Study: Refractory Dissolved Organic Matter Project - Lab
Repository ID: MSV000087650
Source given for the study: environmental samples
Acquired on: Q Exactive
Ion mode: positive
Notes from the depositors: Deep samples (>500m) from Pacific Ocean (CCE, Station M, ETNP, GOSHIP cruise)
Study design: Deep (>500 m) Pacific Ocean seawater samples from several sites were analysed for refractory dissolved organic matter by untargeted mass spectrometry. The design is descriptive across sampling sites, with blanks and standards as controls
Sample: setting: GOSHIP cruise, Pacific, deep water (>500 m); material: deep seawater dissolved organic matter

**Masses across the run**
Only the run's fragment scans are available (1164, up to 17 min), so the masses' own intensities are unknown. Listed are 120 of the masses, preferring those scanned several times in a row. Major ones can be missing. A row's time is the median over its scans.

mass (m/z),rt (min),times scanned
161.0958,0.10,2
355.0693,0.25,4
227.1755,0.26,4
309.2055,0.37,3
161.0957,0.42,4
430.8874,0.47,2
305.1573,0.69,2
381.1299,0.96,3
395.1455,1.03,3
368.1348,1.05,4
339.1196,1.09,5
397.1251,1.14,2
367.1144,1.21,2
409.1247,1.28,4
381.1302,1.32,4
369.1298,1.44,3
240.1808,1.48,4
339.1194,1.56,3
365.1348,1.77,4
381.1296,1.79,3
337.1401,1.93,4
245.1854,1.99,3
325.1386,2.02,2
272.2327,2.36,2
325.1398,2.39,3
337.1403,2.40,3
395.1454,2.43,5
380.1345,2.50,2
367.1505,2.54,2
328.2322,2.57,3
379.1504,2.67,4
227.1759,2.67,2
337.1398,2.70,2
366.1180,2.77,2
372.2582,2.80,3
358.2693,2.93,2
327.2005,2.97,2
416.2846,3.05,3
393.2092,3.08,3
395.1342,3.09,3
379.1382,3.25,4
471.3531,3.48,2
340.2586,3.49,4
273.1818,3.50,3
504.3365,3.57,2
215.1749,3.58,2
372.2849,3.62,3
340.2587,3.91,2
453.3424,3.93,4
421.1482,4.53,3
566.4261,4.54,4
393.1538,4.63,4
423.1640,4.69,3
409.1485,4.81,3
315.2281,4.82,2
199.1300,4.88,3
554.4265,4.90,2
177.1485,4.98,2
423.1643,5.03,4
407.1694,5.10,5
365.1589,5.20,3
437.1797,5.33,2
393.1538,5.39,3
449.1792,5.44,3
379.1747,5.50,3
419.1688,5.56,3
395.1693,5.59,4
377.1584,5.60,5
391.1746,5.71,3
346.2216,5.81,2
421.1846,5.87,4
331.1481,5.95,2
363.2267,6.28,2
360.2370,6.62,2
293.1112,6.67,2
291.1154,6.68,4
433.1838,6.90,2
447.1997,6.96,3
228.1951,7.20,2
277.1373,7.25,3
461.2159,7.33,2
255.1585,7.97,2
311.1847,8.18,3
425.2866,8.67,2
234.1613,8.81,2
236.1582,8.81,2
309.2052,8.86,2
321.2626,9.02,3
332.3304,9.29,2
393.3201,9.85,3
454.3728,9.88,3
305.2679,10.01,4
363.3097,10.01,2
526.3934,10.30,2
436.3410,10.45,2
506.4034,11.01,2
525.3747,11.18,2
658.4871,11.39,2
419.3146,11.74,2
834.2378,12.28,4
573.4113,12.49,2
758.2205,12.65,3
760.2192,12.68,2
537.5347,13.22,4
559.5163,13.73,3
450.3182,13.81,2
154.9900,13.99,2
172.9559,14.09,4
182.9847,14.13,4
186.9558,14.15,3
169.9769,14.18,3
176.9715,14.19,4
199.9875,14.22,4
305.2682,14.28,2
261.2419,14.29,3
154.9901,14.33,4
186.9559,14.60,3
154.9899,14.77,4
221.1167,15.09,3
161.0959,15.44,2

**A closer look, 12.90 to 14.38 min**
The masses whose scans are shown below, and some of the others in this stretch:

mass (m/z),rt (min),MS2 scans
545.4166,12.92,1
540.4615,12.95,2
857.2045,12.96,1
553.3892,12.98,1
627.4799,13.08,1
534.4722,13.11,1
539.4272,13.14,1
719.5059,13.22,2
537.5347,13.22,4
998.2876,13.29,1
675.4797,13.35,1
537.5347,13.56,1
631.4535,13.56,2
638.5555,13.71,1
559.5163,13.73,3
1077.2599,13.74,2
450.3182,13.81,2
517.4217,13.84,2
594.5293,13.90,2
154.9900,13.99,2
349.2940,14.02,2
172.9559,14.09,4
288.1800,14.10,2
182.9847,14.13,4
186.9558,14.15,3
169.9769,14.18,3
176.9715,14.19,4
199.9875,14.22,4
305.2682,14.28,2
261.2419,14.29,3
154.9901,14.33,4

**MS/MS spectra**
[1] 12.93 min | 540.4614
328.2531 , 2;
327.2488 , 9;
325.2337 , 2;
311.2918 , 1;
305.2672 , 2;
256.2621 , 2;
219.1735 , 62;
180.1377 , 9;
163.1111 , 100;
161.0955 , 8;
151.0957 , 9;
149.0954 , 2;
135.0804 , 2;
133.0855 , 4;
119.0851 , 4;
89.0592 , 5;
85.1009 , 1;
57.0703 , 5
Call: Ion formula probably C32H62NO5+.
Annotated peaks:
- 219.1735: C15H23O+
- 180.1377: C11H18NO+
- 163.1111: C11H15O+
- 161.0955: C11H13O+
- 151.0957: C6H15O4+
- 119.0851: C9H11+
- 57.0703: C4H9+
Possible structures for C32H58O5 [M+NH4]+ (probability):
- CCCCCCCCCCCOCCOCCOCCOCc1cc(C(C)(C)C)c(O)c(C(C)(C)C)c1 (in silico) 13%
- other 87%

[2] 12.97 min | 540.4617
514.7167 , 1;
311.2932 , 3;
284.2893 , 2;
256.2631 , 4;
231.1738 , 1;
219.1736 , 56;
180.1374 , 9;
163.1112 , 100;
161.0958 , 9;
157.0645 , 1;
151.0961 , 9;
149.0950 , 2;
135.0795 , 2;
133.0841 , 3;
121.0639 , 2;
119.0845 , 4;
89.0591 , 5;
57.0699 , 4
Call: Ion formula probably C32H62NO5+.
Annotated peaks:
- 256.2631: C16H34NO+
- 219.1736: C15H23O+
- 180.1374: C11H18NO+
- 163.1112: C11H15O+
- 161.0958: C11H13O+
- 151.0961: C6H15O4+
Possible structures for C32H58O5 [M+NH4]+ (probability):
- CCCCCCCCCCCOCCOCCOCCOCc1cc(C(C)(C)C)c(O)c(C(C)(C)C)c1 (in silico) 13%
- other 87%

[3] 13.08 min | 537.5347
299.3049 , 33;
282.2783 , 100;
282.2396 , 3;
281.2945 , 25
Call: [M+H]+ of C34H68N2O2; probably N-[2-(hexadecanoylamino)ethyl]hexadecanamide, CCCCCCCCCCCCCCCC(=O)NCCNC(=O)CCCCCCCCCCCCCCC or a near isomer. Likely class: Fatty Acyls.
Annotated peaks:
- 299.3049: C18H39N2O+
- 282.2783: C18H36NO+
- 281.2945: C18H37N2+

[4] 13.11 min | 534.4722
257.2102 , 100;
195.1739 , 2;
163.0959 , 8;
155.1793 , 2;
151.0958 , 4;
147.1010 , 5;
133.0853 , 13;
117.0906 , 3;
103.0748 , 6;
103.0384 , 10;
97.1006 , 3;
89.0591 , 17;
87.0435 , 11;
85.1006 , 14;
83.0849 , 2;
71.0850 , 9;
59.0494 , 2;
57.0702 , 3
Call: Ranked ion formulas (unconfirmed): C30H64NO6+ 0.60. If right, neutral C30H60O6, [M+NH4]+. Under C30H64NO6+: fragments: 257.2102 C15H29O3+, 163.0959 C7H15O4+, 147.1010 C7H15O3+, 103.0748 C5H11O2+, 103.0384 C4H7O3+, 87.0435 C4H7O2+, 85.1006 C6H13+, 71.0850 C5H11+.

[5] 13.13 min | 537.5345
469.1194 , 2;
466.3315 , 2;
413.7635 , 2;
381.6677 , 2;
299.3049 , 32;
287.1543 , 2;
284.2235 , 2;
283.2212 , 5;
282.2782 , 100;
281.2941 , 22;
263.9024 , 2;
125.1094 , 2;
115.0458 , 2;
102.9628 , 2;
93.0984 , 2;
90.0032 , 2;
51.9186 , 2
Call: [M+H]+ of C34H68N2O2; probably N-[2-(hexadecanoylamino)ethyl]hexadecanamide, CCCCCCCCCCCCCCCC(=O)NCCNC(=O)CCCCCCCCCCCCCCC or a near isomer. Likely class: Fatty Acyls.
Annotated peaks:
- 299.3049: C18H39N2O+
- 282.2782: C18H36NO+
- 281.2941: C18H37N2+

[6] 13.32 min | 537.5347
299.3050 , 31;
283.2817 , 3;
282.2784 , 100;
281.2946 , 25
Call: [M+H]+ of C34H68N2O2; probably N-[2-(hexadecanoylamino)ethyl]hexadecanamide, CCCCCCCCCCCCCCCC(=O)NCCNC(=O)CCCCCCCCCCCCCCC or a near isomer. Likely class: Fatty Acyls.
Annotated peaks:
- 299.3050: C18H39N2O+
- 282.2784: C18H36NO+
- 281.2946: C18H37N2+

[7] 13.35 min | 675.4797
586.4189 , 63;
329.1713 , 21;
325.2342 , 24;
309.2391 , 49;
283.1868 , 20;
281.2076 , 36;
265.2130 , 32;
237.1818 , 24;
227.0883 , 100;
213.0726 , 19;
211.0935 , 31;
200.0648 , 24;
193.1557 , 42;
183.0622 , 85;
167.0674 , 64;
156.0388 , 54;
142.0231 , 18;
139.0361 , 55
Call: Ranked ion formulas (unconfirmed): C38H68NaO8+ 0.13.

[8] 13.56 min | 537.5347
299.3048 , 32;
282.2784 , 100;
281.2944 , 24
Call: [M+H]+ of C34H68N2O2; probably N-[2-(hexadecanoylamino)ethyl]hexadecanamide, CCCCCCCCCCCCCCCC(=O)NCCNC(=O)CCCCCCCCCCCCCCC or a near isomer. Likely class: Fatty Acyls.
Annotated peaks:
- 299.3048: C18H39N2O+
- 282.2784: C18H36NO+
- 281.2944: C18H37N2+

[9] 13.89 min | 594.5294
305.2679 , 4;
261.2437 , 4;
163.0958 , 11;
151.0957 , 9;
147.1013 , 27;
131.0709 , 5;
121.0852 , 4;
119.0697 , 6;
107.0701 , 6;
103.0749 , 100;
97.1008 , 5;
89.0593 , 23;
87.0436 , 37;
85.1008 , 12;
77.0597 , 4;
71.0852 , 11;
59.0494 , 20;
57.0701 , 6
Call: C33H72NO7+; most likely C33H68O7 as [M+NH4]+. No structure assigned.
Annotated peaks:
- 305.2679: C17H37O4+
- 163.0958: C7H15O4+
- 151.0957: C6H15O4+
- 147.1013: C7H15O3+
- 121.0852: C5H13O3+
- 119.0697: C5H11O3+
- 107.0701: C4H11O3+
- 103.0749: C5H11O2+
- 97.1008: C7H13+
- 87.0436: C4H7O2+
- 85.1008: C6H13+
- 71.0852: C5H11+
- 59.0494: C3H7O+
- 57.0701: C4H9+

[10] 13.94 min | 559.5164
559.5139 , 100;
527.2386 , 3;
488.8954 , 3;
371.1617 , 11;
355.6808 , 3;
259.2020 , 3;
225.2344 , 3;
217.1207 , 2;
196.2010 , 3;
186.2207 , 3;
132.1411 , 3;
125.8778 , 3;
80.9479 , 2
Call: Ion formula probably C34H68N2NaO2+. This ion alone may not settle the call.

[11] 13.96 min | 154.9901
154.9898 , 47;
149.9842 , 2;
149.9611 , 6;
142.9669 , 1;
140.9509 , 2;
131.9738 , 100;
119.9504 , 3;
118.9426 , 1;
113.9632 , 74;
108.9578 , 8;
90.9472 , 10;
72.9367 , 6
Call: Likely inorganic or metal-containing ion.

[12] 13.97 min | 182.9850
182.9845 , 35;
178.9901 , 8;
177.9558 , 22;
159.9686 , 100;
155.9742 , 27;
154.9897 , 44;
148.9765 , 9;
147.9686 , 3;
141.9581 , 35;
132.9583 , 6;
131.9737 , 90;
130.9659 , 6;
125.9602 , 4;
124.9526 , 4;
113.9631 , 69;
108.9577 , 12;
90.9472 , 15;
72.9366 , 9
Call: Likely inorganic or metal-containing ion.

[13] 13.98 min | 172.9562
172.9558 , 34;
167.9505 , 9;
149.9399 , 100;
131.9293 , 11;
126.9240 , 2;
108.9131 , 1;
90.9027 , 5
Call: Likely inorganic or metal-containing ion.

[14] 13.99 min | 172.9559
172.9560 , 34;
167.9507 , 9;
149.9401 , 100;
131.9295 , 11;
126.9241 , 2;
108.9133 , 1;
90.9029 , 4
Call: Likely inorganic or metal-containing ion.

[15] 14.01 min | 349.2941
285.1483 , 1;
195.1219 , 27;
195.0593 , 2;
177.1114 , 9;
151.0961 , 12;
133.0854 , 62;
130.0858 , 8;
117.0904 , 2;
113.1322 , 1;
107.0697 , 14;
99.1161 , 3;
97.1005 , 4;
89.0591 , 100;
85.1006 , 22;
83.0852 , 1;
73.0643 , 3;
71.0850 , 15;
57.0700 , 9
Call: C19H41O5+; most likely C19H40O5 as [M+H]+. No structure assigned. Likely class: Organooxygen compounds.
Annotated peaks:
- 195.1219: C8H19O5+
- 151.0961: C6H15O4+
- 107.0697: C4H11O3+
- 85.1006: C6H13+
- 71.0850: C5H11+
- 57.0700: C4H9+

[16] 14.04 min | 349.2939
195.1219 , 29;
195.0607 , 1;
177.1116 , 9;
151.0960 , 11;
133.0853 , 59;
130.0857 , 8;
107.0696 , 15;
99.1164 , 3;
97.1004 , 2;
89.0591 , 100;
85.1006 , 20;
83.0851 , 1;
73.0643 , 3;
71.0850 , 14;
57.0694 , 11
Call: C19H41O5+; most likely C19H40O5 as [M+H]+. No structure assigned. Likely class: Organooxygen compounds.
Annotated peaks:
- 195.1219: C8H19O5+
- 151.0960: C6H15O4+
- 107.0696: C4H11O3+
- 85.1006: C6H13+
- 71.0850: C5H11+
- 57.0694: C4H9+

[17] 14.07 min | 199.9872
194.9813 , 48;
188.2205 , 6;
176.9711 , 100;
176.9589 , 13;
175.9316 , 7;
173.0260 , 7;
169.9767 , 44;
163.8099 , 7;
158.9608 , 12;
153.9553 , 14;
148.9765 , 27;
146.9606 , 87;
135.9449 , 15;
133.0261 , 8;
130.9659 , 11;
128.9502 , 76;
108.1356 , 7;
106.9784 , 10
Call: Likely inorganic or metal-containing ion.

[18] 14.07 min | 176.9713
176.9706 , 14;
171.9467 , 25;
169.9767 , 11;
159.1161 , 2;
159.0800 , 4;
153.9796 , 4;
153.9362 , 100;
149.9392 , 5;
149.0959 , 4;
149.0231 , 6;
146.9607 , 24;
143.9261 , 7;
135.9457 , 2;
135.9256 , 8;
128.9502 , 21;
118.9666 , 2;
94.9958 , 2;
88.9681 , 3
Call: Likely inorganic or metal-containing ion.

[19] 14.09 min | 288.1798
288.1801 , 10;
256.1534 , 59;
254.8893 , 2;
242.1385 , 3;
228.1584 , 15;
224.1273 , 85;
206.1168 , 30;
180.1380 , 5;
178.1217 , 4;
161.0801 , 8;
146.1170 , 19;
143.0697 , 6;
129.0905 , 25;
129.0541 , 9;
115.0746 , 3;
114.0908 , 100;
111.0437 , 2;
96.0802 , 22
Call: C14H26NO5+; most likely C14H25NO5 as [M+H]+. No structure assigned. Likely class: Fatty Acyls.
Annotated peaks:
- 288.1801: C14H26NO5+ precursor
- 256.1534: C13H22NO4+ (loss of CH4O)
- 228.1584: C12H22NO3+ (loss of C2H4O2)
- 224.1273: C12H18NO3+
- 206.1168: C12H16NO2+
- 180.1380: C11H18NO+
- 161.0801: C7H13O4+
- 146.1170: C7H16NO2+
- 143.0697: C7H11O3+
- 129.0905: C7H13O2+
- 129.0541: C6H9O3+
- 114.0908: C6H12NO+
- 96.0802: C6H10N+
Possible structures for C14H25NO5 [M+H]+ (probability):
- COC(=O)CCCCCNC(=O)CCCCCC(=O)O (in silico) 10%
- COC(=O)CCCCCNC(=O)CCCCC(=O)OC (in silico) 5%
- other 85%

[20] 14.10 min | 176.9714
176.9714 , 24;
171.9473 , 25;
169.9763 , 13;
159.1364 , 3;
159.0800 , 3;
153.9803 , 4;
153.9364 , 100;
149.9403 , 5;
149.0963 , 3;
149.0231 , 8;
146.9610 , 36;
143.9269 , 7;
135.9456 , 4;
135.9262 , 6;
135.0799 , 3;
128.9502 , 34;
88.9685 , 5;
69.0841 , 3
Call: Likely inorganic or metal-containing ion.

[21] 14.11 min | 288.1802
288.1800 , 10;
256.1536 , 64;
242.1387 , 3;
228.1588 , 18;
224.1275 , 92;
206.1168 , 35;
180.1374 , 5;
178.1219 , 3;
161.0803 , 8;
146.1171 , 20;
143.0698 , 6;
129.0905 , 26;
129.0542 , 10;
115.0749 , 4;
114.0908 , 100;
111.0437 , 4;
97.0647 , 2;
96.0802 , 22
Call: C14H26NO5+; most likely C14H25NO5 as [M+H]+. No structure assigned. Likely class: Fatty Acyls.
Annotated peaks:
- 288.1800: C14H26NO5+ precursor
- 256.1536: C13H22NO4+ (loss of CH4O)
- 228.1588: C12H22NO3+ (loss of C2H4O2)
- 224.1275: C12H18NO3+
- 206.1168: C12H16NO2+
- 180.1374: C11H18NO+
- 161.0803: C7H13O4+
- 146.1171: C7H16NO2+
- 143.0698: C7H11O3+
- 129.0905: C7H13O2+
- 129.0542: C6H9O3+
- 114.0908: C6H12NO+
- 96.0802: C6H10N+
Possible structures for C14H25NO5 [M+H]+ (probability):
- COC(=O)CCCCCNC(=O)CCCCCC(=O)O (in silico) 10%
- COC(=O)CCCCCNC(=O)CCCCC(=O)OC (in silico) 5%
- other 85%

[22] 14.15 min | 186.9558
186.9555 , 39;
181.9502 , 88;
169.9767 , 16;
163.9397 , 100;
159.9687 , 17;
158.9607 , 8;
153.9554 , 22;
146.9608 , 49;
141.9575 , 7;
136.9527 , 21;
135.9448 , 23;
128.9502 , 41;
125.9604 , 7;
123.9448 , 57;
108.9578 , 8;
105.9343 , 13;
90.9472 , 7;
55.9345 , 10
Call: Likely inorganic or metal-containing ion.

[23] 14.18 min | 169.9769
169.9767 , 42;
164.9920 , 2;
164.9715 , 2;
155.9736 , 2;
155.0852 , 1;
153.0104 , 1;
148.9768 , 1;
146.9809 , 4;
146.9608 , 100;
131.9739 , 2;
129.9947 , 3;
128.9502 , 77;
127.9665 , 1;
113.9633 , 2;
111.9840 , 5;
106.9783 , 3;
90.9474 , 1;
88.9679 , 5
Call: Likely inorganic or metal-containing ion.

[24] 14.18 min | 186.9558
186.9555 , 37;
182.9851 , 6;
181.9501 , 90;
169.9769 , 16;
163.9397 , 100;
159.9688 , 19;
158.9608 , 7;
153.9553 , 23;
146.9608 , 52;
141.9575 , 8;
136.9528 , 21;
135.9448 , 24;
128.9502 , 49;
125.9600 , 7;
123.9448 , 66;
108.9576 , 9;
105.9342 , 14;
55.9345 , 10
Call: Likely inorganic or metal-containing ion.

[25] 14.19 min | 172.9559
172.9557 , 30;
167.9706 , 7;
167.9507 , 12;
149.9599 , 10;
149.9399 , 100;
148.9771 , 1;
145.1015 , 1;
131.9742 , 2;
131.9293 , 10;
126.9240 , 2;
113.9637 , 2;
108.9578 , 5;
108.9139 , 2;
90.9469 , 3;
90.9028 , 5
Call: Likely inorganic or metal-containing ion.

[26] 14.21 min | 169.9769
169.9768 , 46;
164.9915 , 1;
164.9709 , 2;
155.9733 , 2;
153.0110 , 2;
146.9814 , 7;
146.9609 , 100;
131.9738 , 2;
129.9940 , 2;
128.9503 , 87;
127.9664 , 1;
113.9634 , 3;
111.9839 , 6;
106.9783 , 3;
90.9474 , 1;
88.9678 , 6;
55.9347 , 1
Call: Likely inorganic or metal-containing ion.

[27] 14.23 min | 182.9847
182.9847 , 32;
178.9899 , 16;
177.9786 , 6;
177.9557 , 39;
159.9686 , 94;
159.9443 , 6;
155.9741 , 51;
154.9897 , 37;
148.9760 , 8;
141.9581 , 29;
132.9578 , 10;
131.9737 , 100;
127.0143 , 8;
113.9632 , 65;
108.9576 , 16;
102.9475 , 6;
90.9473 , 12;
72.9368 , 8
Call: Likely inorganic or metal-containing ion.

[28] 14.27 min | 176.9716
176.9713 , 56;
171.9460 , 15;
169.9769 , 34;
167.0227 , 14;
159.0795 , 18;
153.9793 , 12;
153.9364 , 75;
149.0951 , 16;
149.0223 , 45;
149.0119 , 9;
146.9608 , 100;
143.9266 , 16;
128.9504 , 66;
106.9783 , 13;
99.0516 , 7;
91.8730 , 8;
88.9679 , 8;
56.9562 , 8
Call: Likely inorganic or metal-containing ion. This scan alone may not settle the call.

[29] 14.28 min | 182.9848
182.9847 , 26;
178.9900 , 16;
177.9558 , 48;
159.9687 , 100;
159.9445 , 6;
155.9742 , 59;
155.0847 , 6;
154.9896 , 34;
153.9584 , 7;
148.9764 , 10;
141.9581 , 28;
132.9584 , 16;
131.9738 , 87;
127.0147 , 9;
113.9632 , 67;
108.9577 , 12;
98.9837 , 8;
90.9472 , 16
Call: Likely inorganic or metal-containing ion.

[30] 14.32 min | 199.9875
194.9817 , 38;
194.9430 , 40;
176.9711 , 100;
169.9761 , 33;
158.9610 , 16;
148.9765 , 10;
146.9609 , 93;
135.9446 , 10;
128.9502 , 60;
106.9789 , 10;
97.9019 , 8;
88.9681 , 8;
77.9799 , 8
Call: Likely inorganic or metal-containing ion.

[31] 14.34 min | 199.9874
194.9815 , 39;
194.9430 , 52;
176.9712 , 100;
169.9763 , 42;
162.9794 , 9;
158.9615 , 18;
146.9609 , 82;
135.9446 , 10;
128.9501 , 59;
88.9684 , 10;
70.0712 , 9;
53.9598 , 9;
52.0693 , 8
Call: Likely inorganic or metal-containing ion.

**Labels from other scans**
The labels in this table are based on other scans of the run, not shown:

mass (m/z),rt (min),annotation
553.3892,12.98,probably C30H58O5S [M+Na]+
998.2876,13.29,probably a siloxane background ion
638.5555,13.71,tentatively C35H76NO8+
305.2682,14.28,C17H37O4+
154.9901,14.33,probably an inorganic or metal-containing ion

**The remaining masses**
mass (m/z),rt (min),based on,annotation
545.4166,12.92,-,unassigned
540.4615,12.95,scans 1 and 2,tentatively C32H62NO5+
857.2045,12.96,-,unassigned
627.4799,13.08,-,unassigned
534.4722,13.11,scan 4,unassigned
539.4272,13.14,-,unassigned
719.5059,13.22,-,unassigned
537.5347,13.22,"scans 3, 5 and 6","likely N-[2-(hexadecanoylamino)ethyl]hexadecanamide or an isomer, C34H68N2O2 [M+H]+, usually a lab contaminant"
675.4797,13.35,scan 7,unassigned
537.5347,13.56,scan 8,"likely N-[2-(hexadecanoylamino)ethyl]hexadecanamide or an isomer, C34H68N2O2 [M+H]+, usually a lab contaminant"
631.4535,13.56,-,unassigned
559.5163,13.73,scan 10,tentatively C34H68N2NaO2+
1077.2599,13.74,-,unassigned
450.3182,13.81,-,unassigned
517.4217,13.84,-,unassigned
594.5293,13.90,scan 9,probably C33H68O7 [M+NH4]+
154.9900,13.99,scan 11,probably an inorganic or metal-containing ion
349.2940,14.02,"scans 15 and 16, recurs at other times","probably C19H40O5 [M+H]+ (perhaps background, or a peak's tail)"
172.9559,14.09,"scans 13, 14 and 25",probably an inorganic or metal-containing ion
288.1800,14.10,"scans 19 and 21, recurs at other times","probably C14H25NO5 [M+H]+ (perhaps background, or a peak's tail)"
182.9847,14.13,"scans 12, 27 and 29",probably an inorganic or metal-containing ion
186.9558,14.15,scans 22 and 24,probably an inorganic or metal-containing ion
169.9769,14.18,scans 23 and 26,probably an inorganic or metal-containing ion
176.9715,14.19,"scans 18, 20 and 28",probably an inorganic or metal-containing ion
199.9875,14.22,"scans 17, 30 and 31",probably an inorganic or metal-containing ion
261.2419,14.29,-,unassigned